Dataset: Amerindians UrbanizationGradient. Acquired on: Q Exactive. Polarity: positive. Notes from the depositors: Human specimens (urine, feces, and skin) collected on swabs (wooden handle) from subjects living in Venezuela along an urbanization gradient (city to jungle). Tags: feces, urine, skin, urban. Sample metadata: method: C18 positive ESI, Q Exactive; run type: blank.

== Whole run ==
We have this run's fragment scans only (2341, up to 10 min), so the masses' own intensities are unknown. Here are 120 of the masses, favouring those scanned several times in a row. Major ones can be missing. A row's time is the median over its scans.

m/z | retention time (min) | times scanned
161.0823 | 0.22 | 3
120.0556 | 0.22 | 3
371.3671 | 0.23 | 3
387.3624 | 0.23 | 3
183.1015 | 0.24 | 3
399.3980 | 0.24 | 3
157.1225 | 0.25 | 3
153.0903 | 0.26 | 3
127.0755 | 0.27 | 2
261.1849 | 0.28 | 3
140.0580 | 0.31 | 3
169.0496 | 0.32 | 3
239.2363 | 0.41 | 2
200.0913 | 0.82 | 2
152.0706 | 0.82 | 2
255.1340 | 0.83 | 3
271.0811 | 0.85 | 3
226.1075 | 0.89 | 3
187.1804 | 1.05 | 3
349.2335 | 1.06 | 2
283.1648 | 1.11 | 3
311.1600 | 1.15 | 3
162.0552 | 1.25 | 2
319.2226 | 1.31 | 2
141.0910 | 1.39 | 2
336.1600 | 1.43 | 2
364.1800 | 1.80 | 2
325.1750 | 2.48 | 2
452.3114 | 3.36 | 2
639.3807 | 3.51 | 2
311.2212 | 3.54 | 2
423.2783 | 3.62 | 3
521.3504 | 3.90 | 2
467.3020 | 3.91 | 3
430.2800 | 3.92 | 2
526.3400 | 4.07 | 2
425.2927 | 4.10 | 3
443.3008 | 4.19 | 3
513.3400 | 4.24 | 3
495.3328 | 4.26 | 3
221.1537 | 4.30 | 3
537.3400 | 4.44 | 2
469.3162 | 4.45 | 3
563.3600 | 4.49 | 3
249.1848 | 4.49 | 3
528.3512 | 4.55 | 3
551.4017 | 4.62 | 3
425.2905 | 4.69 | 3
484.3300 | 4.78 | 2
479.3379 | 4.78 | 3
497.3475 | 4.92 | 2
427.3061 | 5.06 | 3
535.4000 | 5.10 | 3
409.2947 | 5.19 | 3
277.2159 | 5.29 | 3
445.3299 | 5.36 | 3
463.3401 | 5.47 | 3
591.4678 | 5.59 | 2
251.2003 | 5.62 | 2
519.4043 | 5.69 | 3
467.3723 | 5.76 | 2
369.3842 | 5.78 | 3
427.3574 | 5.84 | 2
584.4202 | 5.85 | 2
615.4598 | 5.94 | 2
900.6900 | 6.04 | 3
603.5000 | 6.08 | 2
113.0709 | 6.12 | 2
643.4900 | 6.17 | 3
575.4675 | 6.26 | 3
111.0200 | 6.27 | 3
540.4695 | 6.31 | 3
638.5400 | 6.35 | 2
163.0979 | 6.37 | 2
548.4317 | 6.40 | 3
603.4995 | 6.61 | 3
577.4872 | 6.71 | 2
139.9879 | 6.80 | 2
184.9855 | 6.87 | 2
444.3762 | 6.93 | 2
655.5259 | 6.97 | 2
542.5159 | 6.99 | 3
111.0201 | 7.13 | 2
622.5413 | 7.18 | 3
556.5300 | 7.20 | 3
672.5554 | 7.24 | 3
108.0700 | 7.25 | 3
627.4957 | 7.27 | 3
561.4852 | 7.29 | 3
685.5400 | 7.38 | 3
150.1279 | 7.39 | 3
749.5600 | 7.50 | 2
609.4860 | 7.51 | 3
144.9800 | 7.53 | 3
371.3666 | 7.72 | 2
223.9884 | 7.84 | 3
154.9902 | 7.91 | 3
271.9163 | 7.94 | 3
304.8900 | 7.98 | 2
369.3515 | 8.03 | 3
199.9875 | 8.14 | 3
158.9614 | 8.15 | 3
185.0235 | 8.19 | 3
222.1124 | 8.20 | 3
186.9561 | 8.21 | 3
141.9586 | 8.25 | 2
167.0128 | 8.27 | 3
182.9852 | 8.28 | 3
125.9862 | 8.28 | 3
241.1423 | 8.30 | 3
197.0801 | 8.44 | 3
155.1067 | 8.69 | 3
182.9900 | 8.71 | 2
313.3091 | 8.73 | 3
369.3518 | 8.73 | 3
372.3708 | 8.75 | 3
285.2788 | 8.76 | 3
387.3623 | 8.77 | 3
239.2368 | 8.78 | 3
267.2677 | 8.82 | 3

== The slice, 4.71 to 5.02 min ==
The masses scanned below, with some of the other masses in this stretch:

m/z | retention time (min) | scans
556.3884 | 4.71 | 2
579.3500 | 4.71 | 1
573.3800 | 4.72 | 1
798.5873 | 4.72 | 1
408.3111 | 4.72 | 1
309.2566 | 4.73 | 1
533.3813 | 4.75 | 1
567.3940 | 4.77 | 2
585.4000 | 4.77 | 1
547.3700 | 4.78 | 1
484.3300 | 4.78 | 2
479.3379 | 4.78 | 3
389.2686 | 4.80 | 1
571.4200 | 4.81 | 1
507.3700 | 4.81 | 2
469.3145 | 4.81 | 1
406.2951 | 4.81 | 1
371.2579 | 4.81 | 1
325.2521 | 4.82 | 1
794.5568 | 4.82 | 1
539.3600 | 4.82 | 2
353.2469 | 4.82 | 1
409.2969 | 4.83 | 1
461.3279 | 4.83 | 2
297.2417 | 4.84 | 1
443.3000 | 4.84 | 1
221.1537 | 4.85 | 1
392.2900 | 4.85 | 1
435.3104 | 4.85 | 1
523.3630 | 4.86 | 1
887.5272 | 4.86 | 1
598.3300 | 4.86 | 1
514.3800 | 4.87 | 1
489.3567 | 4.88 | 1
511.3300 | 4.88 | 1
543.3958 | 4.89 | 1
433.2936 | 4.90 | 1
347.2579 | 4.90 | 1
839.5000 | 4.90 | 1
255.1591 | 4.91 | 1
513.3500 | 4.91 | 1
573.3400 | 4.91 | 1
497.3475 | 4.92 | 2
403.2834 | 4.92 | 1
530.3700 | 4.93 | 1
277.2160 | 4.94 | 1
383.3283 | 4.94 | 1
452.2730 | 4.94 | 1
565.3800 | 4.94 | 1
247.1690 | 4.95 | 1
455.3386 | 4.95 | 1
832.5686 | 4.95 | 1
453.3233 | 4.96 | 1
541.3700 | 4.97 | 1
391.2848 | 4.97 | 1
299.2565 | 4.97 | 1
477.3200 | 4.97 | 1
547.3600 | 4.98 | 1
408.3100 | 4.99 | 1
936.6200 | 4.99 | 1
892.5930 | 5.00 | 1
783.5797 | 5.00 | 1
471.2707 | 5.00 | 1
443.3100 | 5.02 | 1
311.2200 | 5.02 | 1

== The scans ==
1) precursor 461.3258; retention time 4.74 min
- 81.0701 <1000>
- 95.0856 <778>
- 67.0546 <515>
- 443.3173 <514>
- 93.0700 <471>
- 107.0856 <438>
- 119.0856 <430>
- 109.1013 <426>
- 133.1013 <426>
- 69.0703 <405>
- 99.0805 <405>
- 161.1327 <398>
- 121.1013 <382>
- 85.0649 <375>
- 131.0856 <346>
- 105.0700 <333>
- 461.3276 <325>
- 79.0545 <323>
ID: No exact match. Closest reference: a known compound, CCOC(=O)CCC(C)C1CCC2C3CCC4CC(O)CCC4(C)C3CC(O)C12C ([M+H-H2O]+ 403.3207), shifted by +58.0055 (+C2H2O2). 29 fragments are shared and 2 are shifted. That gives C28H45O5+. Treat the relationship as a lead only.

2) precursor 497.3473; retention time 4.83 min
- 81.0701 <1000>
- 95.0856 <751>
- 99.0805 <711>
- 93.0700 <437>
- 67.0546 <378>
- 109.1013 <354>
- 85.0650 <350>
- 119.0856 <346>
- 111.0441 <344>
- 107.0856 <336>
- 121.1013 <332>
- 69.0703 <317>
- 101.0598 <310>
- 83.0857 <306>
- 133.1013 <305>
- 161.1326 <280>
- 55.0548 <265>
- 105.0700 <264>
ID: Tentative composition C28H49O7+. This ion alone may not settle the call. (p = 0.75)

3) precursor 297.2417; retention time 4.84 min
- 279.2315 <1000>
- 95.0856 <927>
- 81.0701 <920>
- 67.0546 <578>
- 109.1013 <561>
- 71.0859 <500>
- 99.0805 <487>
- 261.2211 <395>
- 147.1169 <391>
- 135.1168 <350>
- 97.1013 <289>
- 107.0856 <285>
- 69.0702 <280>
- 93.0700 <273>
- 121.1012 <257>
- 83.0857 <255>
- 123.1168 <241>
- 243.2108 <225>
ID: Ion formula C18H33O3+; adduct and structure open. (p = 1.00)

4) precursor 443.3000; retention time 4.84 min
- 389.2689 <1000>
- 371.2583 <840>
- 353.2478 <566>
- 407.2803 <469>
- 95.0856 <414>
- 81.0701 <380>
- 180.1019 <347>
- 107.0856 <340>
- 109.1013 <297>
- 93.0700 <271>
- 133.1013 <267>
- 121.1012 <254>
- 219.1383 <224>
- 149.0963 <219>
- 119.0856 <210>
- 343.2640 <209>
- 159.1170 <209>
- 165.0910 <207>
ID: Tentative composition C24H43O7+. This ion alone may not settle the call. (p = 0.50)

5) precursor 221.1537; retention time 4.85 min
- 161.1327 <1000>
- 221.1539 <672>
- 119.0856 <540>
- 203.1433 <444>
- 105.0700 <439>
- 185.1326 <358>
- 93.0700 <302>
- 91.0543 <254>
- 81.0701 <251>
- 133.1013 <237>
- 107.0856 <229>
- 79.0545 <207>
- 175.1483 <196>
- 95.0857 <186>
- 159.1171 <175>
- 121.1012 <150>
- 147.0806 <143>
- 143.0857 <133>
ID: Ion formula C14H21O2+; adduct and structure open. (p = 1.00)

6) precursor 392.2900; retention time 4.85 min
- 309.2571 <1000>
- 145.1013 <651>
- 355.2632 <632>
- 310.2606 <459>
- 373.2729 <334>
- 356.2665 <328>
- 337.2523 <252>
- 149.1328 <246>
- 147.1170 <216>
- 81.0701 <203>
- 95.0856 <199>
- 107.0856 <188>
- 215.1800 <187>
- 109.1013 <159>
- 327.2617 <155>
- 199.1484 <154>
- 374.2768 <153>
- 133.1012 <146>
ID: [M+H]+ of C24H38O4; probably 12-Ketolithocholic acid, CC(CCC(=O)O)C1CCC2C3CCC4CC(O)CCC4(C)C3CC(=O)C12C or a near isomer. (p = 0.78) Class: Steroids and steroid derivatives. The selected precursor is its M+1 isotope peak.

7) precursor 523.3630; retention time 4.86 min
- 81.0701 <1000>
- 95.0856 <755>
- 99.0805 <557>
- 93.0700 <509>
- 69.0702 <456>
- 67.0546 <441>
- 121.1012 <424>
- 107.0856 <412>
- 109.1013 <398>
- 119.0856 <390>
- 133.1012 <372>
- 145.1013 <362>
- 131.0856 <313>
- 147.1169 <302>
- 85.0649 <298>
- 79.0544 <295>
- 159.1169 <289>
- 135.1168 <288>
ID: Tentative composition C30H51O7+. This ion alone may not settle the call. (p = 0.70)

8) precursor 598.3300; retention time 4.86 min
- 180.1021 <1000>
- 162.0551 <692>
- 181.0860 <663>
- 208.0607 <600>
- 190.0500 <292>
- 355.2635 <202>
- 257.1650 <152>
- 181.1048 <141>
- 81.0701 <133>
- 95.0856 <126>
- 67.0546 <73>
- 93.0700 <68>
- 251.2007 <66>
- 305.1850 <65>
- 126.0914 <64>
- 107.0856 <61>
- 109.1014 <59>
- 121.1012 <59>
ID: Low-mass fragments fit 107.0856 C8H11+, 95.0856 C7H11+, 93.0700 C7H9+, 81.0701 C6H9+, 67.0546 C5H7+. No confident formula. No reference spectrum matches.

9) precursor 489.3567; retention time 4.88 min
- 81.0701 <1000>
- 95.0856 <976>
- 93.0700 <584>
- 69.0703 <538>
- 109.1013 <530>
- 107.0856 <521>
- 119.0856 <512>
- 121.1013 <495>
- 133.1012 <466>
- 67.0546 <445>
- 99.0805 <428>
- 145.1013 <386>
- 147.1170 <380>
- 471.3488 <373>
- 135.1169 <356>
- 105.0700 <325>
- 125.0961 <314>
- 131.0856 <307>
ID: Ion formula C30H49O5+; adduct and structure open. (p = 0.99)

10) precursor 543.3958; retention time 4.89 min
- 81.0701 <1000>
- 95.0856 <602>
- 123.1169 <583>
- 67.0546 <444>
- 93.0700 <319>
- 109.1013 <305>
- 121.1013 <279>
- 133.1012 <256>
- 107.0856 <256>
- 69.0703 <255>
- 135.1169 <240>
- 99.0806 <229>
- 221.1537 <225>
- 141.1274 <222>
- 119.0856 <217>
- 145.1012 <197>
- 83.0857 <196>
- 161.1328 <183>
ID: Low-mass fragments fit 123.1169 C9H15+, 95.0856 C7H11+, 93.0700 C7H9+, 81.0701 C6H9+, 67.0546 C5H7+. No confident formula. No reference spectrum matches.

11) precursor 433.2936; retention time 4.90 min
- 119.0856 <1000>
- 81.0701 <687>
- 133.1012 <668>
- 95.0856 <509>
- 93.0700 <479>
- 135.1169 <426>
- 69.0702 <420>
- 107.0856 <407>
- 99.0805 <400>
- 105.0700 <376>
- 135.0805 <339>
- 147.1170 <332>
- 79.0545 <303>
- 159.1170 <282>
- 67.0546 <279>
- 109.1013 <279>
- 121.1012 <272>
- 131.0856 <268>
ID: Ion formula C26H41O5+; adduct and structure open. (p = 0.99)

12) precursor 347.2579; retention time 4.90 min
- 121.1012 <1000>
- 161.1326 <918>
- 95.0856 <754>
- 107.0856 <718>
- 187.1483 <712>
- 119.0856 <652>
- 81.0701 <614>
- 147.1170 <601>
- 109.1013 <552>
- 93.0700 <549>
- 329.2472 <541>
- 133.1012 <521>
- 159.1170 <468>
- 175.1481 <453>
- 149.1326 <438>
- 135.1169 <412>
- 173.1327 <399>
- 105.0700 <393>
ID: Ion formula C22H35O3+; adduct and structure open. (p = 0.99)

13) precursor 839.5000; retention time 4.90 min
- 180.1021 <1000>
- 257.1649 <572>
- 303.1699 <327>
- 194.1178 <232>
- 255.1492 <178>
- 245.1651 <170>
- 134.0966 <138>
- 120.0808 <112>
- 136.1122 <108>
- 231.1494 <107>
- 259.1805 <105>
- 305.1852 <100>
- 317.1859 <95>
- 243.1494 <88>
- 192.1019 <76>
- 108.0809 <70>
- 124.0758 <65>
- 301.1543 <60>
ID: Low-mass fragments fit 136.1122 C9H14N+, 134.0966 C9H12N+, 120.0808 C8H10N+, 108.0809 C7H10N+. No confident formula. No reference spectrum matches.

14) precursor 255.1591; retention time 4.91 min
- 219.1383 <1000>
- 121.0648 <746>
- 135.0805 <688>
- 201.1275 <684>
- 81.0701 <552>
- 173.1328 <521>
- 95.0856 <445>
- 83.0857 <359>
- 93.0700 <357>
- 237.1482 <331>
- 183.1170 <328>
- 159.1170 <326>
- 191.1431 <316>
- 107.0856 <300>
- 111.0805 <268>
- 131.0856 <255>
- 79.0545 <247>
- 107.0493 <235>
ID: Mass differences fit H2O to 237.1482, 2 H2O to 219.1383, 3 H2O to 201.1275, CH2O2 + H2O to 191.1431. Likely formula C14H22O4 ([M+H]+, ion C14H23O4+). (p = 0.88)

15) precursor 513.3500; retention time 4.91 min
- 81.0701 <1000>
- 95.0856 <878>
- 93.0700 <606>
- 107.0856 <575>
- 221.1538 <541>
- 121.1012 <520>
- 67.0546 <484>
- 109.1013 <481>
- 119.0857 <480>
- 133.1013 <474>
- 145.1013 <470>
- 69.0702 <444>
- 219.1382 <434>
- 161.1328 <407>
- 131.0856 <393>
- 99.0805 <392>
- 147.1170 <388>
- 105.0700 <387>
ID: Low-mass fragments fit 107.0856 C8H11+, 95.0856 C7H11+, 93.0700 C7H9+, 81.0701 C6H9+, 67.0546 C5H7+. No confident formula. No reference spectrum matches.

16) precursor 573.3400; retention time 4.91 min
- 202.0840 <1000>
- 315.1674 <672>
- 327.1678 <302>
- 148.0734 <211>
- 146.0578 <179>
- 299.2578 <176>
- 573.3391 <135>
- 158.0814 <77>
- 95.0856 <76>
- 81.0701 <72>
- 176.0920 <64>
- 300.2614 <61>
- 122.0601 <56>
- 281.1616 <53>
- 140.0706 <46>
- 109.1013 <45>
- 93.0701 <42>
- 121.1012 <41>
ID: Low-mass fragments fit 95.0856 C7H11+, 81.0701 C6H9+. No confident formula. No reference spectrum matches.

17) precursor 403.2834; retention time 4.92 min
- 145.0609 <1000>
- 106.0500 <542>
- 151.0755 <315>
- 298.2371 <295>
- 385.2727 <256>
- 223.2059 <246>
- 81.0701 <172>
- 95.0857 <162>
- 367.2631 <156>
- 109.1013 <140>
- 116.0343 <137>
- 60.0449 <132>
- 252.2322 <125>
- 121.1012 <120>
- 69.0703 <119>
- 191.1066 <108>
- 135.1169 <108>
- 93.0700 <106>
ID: Likely formula C20H38N2O6 ([M+H]+, ion C20H39N2O6+). (p = 0.95). Class: Carboxylic acids and derivatives.
Structure candidates for C20H38N2O6 [M+H]+, most likely first: CC(C)CCCCCCCCCC(O)CC(=O)NCC(=O)NC(CO)C(=O)O (in silico), p=0.12; CCCCCCCCCCCCC(O)CC(=O)NCC(=O)NC(CO)C(=O)O (in silico), p=0.06; none of these, p=0.82

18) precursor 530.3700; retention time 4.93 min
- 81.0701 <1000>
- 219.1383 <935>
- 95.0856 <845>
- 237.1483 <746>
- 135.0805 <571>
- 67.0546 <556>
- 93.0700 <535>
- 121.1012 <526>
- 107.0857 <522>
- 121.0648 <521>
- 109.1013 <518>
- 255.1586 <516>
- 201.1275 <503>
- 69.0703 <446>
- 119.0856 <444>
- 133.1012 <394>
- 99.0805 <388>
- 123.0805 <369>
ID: Low-mass fragments fit 107.0857 C8H11+, 95.0856 C7H11+, 93.0700 C7H9+, 81.0701 C6H9+, 67.0546 C5H7+. Formula candidates: C28H52NO8+, score 0.29. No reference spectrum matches. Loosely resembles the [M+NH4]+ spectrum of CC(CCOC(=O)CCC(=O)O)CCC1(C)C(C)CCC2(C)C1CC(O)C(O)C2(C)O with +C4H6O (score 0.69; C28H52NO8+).

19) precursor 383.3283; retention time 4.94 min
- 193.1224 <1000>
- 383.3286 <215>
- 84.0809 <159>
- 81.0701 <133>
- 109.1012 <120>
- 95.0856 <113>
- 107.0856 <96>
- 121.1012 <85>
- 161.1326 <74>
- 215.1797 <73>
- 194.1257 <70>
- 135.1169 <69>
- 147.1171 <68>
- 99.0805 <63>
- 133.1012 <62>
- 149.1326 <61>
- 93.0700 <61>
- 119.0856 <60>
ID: Low-mass fragments fit 109.1012 C8H13+, 107.0856 C8H11+, 95.0856 C7H11+, 84.0809 C5H10N+, 81.0701 C6H9+. Often a marker: 84.0809 (lysine or pipecolate immonium); isomers are possible. Formula candidates: C22H43N2O3+, score 0.69. If right, neutral C22H42N2O3, [M+H]+. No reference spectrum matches.

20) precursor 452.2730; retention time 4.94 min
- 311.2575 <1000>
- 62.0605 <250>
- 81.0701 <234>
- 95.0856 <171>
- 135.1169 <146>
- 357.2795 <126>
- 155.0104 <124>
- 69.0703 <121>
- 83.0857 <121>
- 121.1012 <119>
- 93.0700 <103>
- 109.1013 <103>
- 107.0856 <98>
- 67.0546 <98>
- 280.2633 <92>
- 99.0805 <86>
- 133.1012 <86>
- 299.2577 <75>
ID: Low-mass fragments fit 95.0856 C7H11+, 83.0857 C6H11+, 81.0701 C6H9+, 69.0703 C5H9+, 62.0605 C2H8NO+. No confident formula. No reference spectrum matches.

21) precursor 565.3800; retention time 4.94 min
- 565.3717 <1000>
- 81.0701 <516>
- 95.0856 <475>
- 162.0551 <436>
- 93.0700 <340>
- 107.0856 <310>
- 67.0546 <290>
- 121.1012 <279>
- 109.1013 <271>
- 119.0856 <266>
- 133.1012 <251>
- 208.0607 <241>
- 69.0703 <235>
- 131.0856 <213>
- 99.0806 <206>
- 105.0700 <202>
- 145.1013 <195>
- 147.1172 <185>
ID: Low-mass fragments fit 107.0856 C8H11+, 95.0856 C7H11+, 93.0700 C7H9+, 81.0701 C6H9+, 67.0546 C5H7+. No confident formula. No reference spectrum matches.

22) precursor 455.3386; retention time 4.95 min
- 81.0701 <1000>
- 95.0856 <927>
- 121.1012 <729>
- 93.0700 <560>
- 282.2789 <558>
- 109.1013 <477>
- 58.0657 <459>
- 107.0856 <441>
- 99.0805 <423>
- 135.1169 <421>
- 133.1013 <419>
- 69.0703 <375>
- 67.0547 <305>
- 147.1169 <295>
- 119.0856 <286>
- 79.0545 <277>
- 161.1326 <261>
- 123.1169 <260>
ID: Low-mass fragments fit 109.1013 C8H13+, 95.0856 C7H11+, 93.0700 C7H9+, 81.0701 C6H9+, 58.0657 C3H8N+. No confident formula. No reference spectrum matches.

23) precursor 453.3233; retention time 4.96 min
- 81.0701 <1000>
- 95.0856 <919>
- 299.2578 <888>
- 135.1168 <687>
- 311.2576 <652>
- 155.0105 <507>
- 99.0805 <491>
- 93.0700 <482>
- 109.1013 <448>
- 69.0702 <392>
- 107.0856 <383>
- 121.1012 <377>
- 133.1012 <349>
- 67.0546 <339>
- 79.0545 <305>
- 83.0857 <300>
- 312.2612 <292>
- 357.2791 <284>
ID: Tentative composition C26H45O6+. (p = 0.68)

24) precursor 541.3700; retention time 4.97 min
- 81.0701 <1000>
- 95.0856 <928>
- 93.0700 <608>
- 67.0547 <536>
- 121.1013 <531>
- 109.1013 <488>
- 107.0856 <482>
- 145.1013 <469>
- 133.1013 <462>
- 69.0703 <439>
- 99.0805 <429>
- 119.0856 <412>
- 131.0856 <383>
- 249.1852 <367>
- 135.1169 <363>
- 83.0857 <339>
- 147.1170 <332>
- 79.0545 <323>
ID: Low-mass fragments fit 109.1013 C8H13+, 95.0856 C7H11+, 93.0700 C7H9+, 81.0701 C6H9+, 67.0547 C5H7+. Formula candidates: C34H53O3S+, score 0.14. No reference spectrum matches. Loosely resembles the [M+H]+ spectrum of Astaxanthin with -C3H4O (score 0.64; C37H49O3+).

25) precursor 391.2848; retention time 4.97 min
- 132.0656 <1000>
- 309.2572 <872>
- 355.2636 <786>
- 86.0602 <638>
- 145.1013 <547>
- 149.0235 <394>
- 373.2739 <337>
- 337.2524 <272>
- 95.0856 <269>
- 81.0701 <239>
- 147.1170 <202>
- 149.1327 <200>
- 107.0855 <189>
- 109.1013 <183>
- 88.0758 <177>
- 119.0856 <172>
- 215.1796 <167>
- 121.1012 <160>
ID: Mass differences fit H2O to 373.2739, 2 H2O to 355.2636, 3 H2O to 337.2524. Ion formula C24H39O4+; adduct and structure open. (p = 1.00) Class: Steroids and steroid derivatives. Possibly formed in the source.

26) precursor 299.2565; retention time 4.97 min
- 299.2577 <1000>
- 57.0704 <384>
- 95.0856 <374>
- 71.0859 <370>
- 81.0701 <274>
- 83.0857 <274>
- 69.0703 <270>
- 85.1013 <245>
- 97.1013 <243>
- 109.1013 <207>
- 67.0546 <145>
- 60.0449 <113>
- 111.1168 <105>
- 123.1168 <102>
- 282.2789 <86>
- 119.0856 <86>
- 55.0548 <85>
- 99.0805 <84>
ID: Ion formula C18H35O3+; adduct and structure open. (p = 1.00) Class: Fatty Acyls.

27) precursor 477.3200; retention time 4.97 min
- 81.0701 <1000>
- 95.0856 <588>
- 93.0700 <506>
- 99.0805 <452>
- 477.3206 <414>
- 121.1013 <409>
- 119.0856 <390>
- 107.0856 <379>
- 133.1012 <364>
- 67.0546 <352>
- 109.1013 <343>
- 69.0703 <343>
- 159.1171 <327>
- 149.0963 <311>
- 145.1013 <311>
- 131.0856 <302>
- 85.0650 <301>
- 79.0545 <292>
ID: Ion formula C28H45O6+; adduct and structure open. (p = 1.00) Class: Prenol lipids.

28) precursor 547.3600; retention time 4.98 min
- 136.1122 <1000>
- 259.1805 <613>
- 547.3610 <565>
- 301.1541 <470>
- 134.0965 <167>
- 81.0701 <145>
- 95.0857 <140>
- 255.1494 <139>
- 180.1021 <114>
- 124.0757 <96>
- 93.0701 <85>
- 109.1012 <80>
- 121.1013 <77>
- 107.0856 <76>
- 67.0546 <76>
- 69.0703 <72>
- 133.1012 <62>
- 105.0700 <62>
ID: Tentative composition C30H52NaO7+. This ion alone may not settle the call. Much of the strong signal is not assigned to this ion.

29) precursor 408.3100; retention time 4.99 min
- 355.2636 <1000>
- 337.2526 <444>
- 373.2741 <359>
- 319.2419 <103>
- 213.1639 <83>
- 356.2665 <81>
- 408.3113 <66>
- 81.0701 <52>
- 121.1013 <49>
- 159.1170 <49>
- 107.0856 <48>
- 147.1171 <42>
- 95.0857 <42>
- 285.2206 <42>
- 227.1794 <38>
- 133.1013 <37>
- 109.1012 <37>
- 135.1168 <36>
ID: Mass differences fit H2O + NH3 to 373.2741. Tentatively 7alpha-hydroxy-3-oxo-5beta-cholan-24-oate, CC(CCC(=O)O)C1CCC2C3C(O)CC4CC(=O)CCC4(C)C3CCC12C or a related isomer (C24H38O4, [M+NH4]+). (p = 0.68) Class: Steroids and steroid derivatives.

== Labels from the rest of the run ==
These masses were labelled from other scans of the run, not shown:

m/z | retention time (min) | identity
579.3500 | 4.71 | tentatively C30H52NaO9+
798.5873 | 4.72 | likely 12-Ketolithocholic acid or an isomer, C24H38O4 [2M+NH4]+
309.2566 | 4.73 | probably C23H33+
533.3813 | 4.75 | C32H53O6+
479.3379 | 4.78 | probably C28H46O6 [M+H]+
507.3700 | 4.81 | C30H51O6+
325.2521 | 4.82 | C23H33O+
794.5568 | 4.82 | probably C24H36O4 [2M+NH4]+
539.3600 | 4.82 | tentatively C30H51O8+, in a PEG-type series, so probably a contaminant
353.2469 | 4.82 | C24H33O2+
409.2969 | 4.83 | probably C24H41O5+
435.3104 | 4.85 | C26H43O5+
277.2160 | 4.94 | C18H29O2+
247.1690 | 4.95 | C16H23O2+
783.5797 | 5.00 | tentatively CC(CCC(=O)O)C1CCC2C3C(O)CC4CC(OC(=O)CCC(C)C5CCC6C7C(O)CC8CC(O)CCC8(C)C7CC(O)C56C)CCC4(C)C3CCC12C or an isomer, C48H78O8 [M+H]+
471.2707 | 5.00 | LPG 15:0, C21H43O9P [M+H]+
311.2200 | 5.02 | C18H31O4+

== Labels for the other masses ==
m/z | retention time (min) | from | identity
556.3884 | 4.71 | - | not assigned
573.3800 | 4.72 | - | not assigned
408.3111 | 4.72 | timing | probably [M+NH4]+ of the molecule that gives 798.5873 (likely 12-Ketolithocholic acid or an isomer)
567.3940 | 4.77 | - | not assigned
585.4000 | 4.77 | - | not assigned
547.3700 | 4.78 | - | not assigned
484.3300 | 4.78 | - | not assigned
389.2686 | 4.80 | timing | probably [M+H]+ of the molecule that gives 794.5568 (C24H36O4)
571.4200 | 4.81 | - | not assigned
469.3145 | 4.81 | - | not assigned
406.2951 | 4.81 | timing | probably [M+NH4]+ of the molecule that gives 794.5568 (C24H36O4)
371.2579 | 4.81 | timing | probably [M+H-H2O]+ of the molecule that gives 794.5568 (C24H36O4)
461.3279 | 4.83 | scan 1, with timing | probably [M+H-H2O]+ of the molecule that gives 479.3379 (C28H46O6)
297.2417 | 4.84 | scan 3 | C18H33O3+
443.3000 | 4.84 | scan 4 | tentatively C24H43O7+
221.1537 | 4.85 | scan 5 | C14H21O2+
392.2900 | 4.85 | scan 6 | perhaps an isotope peak of C24H39O4+
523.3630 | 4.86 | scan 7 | tentatively C30H51O7+
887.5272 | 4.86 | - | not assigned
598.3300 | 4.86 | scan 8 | not assigned
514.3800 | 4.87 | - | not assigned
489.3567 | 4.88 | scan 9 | C30H49O5+
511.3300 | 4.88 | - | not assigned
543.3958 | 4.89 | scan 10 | not assigned
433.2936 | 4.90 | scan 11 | C26H41O5+
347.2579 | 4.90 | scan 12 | C22H35O3+
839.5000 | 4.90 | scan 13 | not assigned
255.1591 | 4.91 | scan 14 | probably C14H22O4 [M+H]+
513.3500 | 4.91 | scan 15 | not assigned
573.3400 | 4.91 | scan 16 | not assigned
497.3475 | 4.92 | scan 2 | tentatively C28H49O7+
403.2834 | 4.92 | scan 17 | probably C20H38N2O6 [M+H]+
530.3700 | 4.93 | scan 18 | not assigned
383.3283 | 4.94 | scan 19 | not assigned
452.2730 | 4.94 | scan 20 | not assigned
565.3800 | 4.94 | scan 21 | not assigned
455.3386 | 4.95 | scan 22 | not assigned
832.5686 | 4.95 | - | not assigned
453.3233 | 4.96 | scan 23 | tentatively C26H45O6+
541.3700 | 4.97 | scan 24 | not assigned
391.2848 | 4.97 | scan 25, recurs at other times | C24H39O4+ (perhaps background, or a peak's tail)
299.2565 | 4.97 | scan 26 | C18H35O3+
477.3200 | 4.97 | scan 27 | C28H45O6+
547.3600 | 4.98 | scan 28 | tentatively C30H52NaO7+ (the spectrum may be mixed)
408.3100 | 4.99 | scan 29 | tentatively 7alpha-hydroxy-3-oxo-5beta-cholan-24-oate or an isomer, C24H38O4 [M+NH4]+
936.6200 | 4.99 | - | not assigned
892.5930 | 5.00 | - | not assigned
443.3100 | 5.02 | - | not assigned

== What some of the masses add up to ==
- At 4.72 min, 2 masses probably come from one molecule, likely 12-Ketolithocholic acid or an isomer (C24H38O4): 798.5873 [2M+NH4]+ and 408.3111 [M+NH4]+.
- At 4.78 min, 2 masses probably come from one molecule, C28H46O6: 479.3379 [M+H]+ and 461.3279 [M+H-H2O]+.
- At 4.82 min, 4 masses probably come from one molecule, C24H36O4: 794.5568 [2M+NH4]+, 389.2686 [M+H]+, 406.2951 [M+NH4]+ and 371.2579 [M+H-H2O]+.